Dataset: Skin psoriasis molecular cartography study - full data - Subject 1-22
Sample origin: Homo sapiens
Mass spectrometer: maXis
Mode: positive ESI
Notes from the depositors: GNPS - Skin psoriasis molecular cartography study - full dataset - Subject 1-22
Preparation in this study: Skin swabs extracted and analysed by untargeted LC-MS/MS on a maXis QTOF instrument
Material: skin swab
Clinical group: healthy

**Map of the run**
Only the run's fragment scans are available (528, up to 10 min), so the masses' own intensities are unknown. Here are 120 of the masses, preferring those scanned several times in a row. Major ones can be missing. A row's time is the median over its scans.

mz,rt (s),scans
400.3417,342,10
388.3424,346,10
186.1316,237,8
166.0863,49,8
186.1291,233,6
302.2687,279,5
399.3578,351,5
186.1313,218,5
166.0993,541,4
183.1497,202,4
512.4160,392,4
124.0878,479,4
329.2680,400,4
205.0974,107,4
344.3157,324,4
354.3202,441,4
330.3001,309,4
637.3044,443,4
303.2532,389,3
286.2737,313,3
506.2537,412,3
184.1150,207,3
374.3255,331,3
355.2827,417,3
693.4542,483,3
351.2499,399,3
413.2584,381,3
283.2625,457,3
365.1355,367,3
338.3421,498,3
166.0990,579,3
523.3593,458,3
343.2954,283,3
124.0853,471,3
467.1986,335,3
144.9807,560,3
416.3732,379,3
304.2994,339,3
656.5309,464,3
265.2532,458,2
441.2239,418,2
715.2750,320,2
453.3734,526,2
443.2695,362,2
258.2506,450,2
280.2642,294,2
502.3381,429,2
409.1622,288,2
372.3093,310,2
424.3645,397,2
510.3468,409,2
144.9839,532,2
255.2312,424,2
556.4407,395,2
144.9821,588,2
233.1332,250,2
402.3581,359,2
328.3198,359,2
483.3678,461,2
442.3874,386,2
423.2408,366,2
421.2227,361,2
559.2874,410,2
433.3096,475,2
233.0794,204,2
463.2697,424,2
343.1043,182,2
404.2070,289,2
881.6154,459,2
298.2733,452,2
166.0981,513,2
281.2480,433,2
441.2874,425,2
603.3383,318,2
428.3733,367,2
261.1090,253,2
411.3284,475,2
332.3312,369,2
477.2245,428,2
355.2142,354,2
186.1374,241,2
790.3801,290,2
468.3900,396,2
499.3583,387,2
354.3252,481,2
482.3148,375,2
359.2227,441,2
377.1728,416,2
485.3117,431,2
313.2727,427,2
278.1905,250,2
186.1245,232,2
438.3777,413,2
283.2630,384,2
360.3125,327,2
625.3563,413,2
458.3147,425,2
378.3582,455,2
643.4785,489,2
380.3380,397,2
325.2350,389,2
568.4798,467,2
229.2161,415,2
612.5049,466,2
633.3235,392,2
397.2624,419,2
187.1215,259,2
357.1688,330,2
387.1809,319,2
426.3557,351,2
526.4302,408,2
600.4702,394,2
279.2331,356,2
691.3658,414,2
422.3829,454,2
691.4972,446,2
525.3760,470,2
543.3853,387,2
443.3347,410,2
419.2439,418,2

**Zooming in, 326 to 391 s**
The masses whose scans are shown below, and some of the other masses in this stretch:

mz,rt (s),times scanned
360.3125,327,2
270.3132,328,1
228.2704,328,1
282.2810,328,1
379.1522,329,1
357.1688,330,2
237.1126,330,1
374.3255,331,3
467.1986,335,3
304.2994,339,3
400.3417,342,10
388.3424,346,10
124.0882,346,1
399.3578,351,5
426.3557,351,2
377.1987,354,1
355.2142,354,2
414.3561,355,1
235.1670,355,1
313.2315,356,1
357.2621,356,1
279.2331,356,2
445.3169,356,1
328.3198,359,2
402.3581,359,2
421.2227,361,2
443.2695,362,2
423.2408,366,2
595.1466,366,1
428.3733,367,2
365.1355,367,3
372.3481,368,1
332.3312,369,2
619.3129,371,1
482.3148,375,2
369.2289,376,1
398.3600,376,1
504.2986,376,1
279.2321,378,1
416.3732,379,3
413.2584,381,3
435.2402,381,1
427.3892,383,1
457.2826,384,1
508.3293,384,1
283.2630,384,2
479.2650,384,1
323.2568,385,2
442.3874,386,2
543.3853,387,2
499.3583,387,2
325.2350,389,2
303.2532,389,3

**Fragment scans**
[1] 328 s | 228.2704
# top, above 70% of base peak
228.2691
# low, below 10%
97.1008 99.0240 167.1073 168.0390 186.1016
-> Ion formula probably C15H34N+. A better scan would help confirm this.

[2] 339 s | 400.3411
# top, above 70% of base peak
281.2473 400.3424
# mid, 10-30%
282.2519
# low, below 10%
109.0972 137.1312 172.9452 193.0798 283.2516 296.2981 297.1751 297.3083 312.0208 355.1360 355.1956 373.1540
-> Ion formula probably C23H46NO4+. A better scan would help confirm this. Confidence 0.88.
Peak assignments:
137.1312 C10H17+
281.2473 C18H33O2+ (loss of C5H13NO2)
400.3424 C23H46NO4+ (precursor)

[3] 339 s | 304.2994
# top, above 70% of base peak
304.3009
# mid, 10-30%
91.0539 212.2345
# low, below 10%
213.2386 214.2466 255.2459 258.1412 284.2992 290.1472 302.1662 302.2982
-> The ion is C21H38N+. A better scan would help confirm this.

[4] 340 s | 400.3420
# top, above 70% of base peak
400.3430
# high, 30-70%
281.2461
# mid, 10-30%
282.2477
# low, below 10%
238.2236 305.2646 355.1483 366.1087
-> Ion formula probably C23H46NO4+. A better scan would help confirm this. Confidence 0.88.
Peak assignments:
281.2461 C18H33O2+ (loss of C5H13NO2)
400.3430 C23H46NO4+ (precursor)

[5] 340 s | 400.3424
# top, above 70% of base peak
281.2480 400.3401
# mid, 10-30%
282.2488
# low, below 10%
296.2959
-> Ion formula probably C23H46NO4+. A better scan would help confirm this. Confidence 0.88.
Peak assignments:
281.2480 C18H33O2+ (loss of C5H13NO2)
400.3401 C23H46NO4+ (precursor)

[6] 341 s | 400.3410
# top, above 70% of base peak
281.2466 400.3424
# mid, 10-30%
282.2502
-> Ion formula probably C23H46NO4+. A better scan would help confirm this. Confidence 0.88.
Peak assignments:
281.2466 C18H33O2+ (loss of C5H13NO2)
400.3424 C23H46NO4+ (precursor)

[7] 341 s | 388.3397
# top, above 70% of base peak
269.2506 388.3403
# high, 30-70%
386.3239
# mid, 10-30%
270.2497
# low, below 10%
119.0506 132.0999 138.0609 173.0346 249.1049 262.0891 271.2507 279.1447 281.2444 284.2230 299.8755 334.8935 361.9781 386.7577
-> Ion formula probably C22H46NO4+. A better scan would help confirm this.

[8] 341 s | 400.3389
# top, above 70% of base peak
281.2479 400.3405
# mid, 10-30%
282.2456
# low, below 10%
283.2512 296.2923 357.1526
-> Ion formula probably C23H46NO4+. A better scan would help confirm this. Confidence 0.83.
Peak assignments:
281.2479 C18H33O2+ (loss of C5H13NO2)
296.2923 C19H38NO+ (loss of C4H8O3)
400.3405 C23H46NO4+ (precursor)

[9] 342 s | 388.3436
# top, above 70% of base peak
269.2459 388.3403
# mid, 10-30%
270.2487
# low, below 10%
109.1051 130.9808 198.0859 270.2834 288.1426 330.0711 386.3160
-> Ion formula probably C22H46NO4+. A better scan would help confirm this. Confidence 0.72.
Peak assignments:
269.2459 C17H33O2+ (loss of C5H13NO2)
388.3403 C22H46NO4+ (precursor)

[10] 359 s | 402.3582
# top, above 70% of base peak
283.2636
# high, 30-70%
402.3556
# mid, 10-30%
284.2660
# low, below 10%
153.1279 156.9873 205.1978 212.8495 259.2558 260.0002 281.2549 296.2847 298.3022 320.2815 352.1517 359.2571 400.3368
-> Ion formula probably C23H48NO4+. Confidence 0.79.
Peak assignments:
153.1279 C10H17O+
283.2636 C18H35O2+ (loss of C5H13NO2)
320.2815 C17H38NO4+ (loss of C6H10)
402.3556 C23H48NO4+ (precursor)

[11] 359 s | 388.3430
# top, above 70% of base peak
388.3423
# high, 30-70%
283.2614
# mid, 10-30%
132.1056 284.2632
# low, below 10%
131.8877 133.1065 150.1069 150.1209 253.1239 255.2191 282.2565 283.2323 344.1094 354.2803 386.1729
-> Ion formula probably C22H46NO4+. A better scan would help confirm this. Confidence 0.77.
Peak assignments:
283.2614 C18H35O2+ (loss of C4H11NO2)
388.3423 C22H46NO4+ (precursor)

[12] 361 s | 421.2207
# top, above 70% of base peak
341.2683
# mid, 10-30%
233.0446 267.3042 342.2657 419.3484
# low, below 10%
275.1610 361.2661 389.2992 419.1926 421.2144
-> Likely formula C18H38O7S ([M+Na]+, ion C18H38NaO7S+). Confidence 0.92. Class: Organic sulfuric acids and derivatives. A better scan would help confirm this.
Ranked candidates for C18H38O7S [M+Na]+:
2-[2-(2-dodecoxyethoxy)ethoxy]ethyl hydrogen sulfate, CCCCCCCCCCCCOCCOCCOCCOS(=O)(=O)O: 0.41
something else: 0.59
Peak assignments:
233.0446 C7H14NaO5S+ (loss of C11H24O2)
341.2683 C18H38NaO4+ (loss of SO3)

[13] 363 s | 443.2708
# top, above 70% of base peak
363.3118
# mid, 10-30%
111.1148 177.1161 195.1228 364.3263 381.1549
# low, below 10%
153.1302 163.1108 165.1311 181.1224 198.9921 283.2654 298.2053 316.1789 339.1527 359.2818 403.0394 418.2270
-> Ion formula probably C20H43O8S+. A better scan would help confirm this. Confidence 0.69.
Ranked candidates for C20H42O8S [M+H]+:
CCCCCCCCCCCCOCCOCCOCCOCCOS(=O)(=O)O: 0.36
something else: 0.64
Peak assignments:
163.1108 C11H15O+
181.1224 C11H17O2+
195.1228 C8H19O5+
363.3118 C20H43O5+ (loss of SO3)

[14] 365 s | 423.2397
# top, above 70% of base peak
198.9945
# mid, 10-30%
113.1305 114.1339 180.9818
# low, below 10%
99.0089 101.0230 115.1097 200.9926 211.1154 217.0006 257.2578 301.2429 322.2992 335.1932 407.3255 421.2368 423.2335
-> Ion formula probably C20H39O7S+. A better scan would help confirm this. Some main peaks are unassigned, so the spectrum may be mixed.

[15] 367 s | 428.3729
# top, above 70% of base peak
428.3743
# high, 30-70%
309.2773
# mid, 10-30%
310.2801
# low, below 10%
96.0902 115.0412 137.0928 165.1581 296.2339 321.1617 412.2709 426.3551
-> The ion is C25H50NO4+. A better scan would help confirm this. Confidence 0.97.
Ranked candidates for C25H50NO4 [M]+:
CCCCCCCCC=CCCCCCCCC(=O)OCC[N+](C)(CCO)CCO: 0.10
CCCCCCCCCCCCCCCC(CC(=O)OCC[N+](C)(C)C)OC(C)=O (in silico): 0.05
something else: 0.85
Peak assignments:
309.2773 C20H37O2+ (loss of C5H13NO2)
428.3743 C25H50NO4+ (precursor)

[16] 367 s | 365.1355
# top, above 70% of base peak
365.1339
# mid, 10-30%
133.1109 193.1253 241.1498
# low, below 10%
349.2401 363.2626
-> Ion formula probably C20H22NaO5+. A better scan would help confirm this.

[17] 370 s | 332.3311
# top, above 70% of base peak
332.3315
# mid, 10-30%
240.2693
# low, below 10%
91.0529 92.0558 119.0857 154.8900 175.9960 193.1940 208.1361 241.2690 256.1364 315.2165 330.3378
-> Benzyl-dimethyl-tetradecylammonium, CCCCCCCCCCCCCC[N+](C)(C)Cc1ccccc1 or a close isomer (C23H42N, [M]+). Confidence 0.93. Class: Benzene and substituted derivatives. A better scan would help confirm this.
Ranked candidates:
Benzyl-dimethyl-tetradecylammonium, CCCCCCCCCCCCCC[N+](C)(C)Cc1ccccc1 as [M]+: 0.42
N-benzyl-14-methylpentadecan-1-amine, CC(C)CCCCCCCCCCCCCNCc1ccccc1 as [M+H]+: 0.04
something else: 0.54
Peak assignments:
91.0529 C7H7+
119.0857 C9H11+
193.1940 C14H25+ (loss of C9H17N)
240.2693 C16H34N+ (loss of C7H8)
332.3315 C23H42N+ (precursor)

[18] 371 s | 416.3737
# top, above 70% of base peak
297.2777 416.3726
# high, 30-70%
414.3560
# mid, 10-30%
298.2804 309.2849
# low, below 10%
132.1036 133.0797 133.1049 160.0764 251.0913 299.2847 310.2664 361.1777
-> Ion formula probably C24H50NO4+. A better scan would help confirm this. Confidence 0.76.
Peak assignments:
297.2777 C19H37O2+ (loss of C5H13NO2)
416.3726 C24H50NO4+ (precursor)

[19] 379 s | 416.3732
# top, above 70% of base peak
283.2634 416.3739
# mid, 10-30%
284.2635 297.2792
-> Ion formula probably C24H50NO4+. Confidence 0.71.
Peak assignments:
283.2634 C18H35O2+ (loss of C6H15NO2)
297.2792 C19H37O2+ (loss of C5H13NO2)
416.3739 C24H50NO4+ (precursor)

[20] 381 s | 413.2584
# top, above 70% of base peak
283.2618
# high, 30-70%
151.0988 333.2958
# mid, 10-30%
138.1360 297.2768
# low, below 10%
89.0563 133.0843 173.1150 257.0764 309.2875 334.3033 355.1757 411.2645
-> The ion is C19H41O7S+. A better scan would help confirm this.

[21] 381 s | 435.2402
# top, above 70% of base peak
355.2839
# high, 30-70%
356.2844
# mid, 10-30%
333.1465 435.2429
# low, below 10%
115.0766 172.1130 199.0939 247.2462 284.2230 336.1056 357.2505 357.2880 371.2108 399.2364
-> Tentatively 2-[2-(2-tridecoxyethoxy)ethoxy]ethyl hydrogen sulfate, CCCCCCCCCCCCCOCCOCCOCCOS(=O)(=O)O or a related isomer (C19H40O7S, [M+Na]+). A better scan would help confirm this. Confidence 0.58.
Peak assignments:
199.0939 C8H16NaO4+
355.2839 C19H40NaO4+ (loss of SO3)
371.2108 C16H35O7S+ (loss of C3H5Na)
435.2429 C19H40NaO7S+ (precursor)

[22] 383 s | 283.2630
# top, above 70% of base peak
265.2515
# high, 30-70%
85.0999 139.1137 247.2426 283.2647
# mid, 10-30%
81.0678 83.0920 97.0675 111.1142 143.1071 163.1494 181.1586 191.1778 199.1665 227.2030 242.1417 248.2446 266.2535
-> The ion is C18H35O2+. Some main peaks are unassigned, so the spectrum may be mixed.

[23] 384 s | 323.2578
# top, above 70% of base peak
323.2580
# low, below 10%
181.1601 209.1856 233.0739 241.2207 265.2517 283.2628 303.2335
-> Ion formula probably C20H35O3+.

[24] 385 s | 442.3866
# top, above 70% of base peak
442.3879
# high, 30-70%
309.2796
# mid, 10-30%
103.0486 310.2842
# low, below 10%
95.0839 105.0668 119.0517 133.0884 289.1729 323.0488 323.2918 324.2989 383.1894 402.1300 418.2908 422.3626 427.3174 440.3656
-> The ion is C26H52NO4+. A better scan would help confirm this. Confidence 0.91.
Peak assignments:
309.2796 C20H37O2+ (loss of C6H15NO2)
323.2918 C21H39O2+ (loss of C5H13NO2)
442.3879 C26H52NO4+ (precursor)

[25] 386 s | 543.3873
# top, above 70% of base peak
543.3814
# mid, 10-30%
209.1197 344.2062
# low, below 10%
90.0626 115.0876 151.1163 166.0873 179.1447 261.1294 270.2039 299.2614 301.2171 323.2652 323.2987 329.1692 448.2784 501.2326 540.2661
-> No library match. Formula: undetermined. By mass alone: 166.0873 C9H12NO2+, 115.0876 C5H11N2O+.

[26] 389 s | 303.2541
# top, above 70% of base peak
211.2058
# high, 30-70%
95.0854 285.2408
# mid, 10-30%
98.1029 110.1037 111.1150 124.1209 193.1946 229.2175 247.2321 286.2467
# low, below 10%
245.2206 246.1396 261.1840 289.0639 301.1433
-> A weak lead: MG 14:0, C17H34O4, [M+H]+. A better scan would help confirm this. Confidence 0.55.
Peak assignments:
95.0854 C7H11+
193.1946 C14H25+
211.2058 C14H27O+ (loss of C3H8O3)
229.2175 C14H29O2+ (loss of C3H6O2)
285.2408 C17H33O3+ (loss of H2O)

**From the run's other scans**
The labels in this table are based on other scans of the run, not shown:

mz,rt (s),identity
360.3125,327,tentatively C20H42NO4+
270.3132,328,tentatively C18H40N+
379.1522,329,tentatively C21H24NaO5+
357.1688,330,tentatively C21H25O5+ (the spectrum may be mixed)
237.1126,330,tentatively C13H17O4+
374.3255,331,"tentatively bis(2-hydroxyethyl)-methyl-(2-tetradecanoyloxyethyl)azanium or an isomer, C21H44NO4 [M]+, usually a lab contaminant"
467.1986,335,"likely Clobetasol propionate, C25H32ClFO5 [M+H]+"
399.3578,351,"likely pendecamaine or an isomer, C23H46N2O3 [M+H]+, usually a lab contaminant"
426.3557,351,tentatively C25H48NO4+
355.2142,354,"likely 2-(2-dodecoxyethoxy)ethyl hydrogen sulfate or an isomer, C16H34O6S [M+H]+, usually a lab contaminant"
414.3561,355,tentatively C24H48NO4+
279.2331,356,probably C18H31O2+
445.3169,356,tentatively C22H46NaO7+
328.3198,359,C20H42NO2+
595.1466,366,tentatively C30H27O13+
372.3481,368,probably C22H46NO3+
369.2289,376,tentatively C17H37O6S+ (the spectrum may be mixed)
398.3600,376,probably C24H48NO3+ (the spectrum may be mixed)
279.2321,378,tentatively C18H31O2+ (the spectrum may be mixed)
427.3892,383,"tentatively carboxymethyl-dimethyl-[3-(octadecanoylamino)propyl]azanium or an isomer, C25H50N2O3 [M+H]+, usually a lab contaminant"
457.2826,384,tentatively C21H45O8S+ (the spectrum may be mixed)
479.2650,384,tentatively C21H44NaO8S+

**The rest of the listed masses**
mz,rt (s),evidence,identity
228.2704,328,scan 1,tentatively C15H34N+
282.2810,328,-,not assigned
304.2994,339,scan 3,probably C21H38N+
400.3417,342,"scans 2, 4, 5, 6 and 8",tentatively C23H46NO4+
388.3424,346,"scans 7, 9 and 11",tentatively C22H46NO4+
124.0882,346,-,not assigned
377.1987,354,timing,"probably [M+Na]+ of the molecule that gives 355.2142 (likely 2-(2-dodecoxyethoxy)ethyl hydrogen sulfate or an isomer), usually a lab contaminant"
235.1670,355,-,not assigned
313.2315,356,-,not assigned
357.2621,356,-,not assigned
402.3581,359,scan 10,tentatively C23H48NO4+
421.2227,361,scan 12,probably C18H38O7S [M+Na]+
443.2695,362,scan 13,tentatively C20H43O8S+
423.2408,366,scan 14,tentatively C20H39O7S+ (the spectrum may be mixed)
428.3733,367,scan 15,probably C25H50NO4+
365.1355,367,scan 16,tentatively C20H22NaO5+
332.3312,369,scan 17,"likely Benzyl-dimethyl-tetradecylammonium or an isomer, C23H42N [M]+, usually a lab contaminant"
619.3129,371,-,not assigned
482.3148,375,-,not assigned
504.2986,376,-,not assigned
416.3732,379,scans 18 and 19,tentatively C24H50NO4+
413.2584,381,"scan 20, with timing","probably [M+H]+ of the molecule that gives 435.2402 (C19H40O7S), usually a lab contaminant"
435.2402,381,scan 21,"tentatively 2-[2-(2-tridecoxyethoxy)ethoxy]ethyl hydrogen sulfate or an isomer, C19H40O7S [M+Na]+, usually a lab contaminant"
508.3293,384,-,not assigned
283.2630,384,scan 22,probably C18H35O2+ (the spectrum may be mixed)
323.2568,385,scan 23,tentatively C20H35O3+
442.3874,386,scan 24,probably C26H52NO4+
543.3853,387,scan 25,not assigned
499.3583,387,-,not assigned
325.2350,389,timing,probably [M+Na]+ of the molecule that gives 303.2532 (tentatively MG 14:0)
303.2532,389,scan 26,"tentatively MG 14:0, C17H34O4 [M+H]+"

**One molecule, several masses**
- At 354 s, 2 masses probably come from one molecule, likely 2-(2-dodecoxyethoxy)ethyl hydrogen sulfate or an isomer (C16H34O6S), usually a lab contaminant: 355.2142 [M+H]+ and 377.1987 [M+Na]+.
- At 381 s, 2 masses probably come from one molecule, tentatively 2-[2-(2-tridecoxyethoxy)ethoxy]ethyl hydrogen sulfate or an isomer (C19H40O7S), usually a lab contaminant: 435.2402 [M+Na]+ and 413.2584 [M+H]+.
- At 389 s, 2 masses probably come from one molecule, tentatively MG 14:0 (C17H34O4): 303.2532 [M+H]+ and 325.2350 [M+Na]+.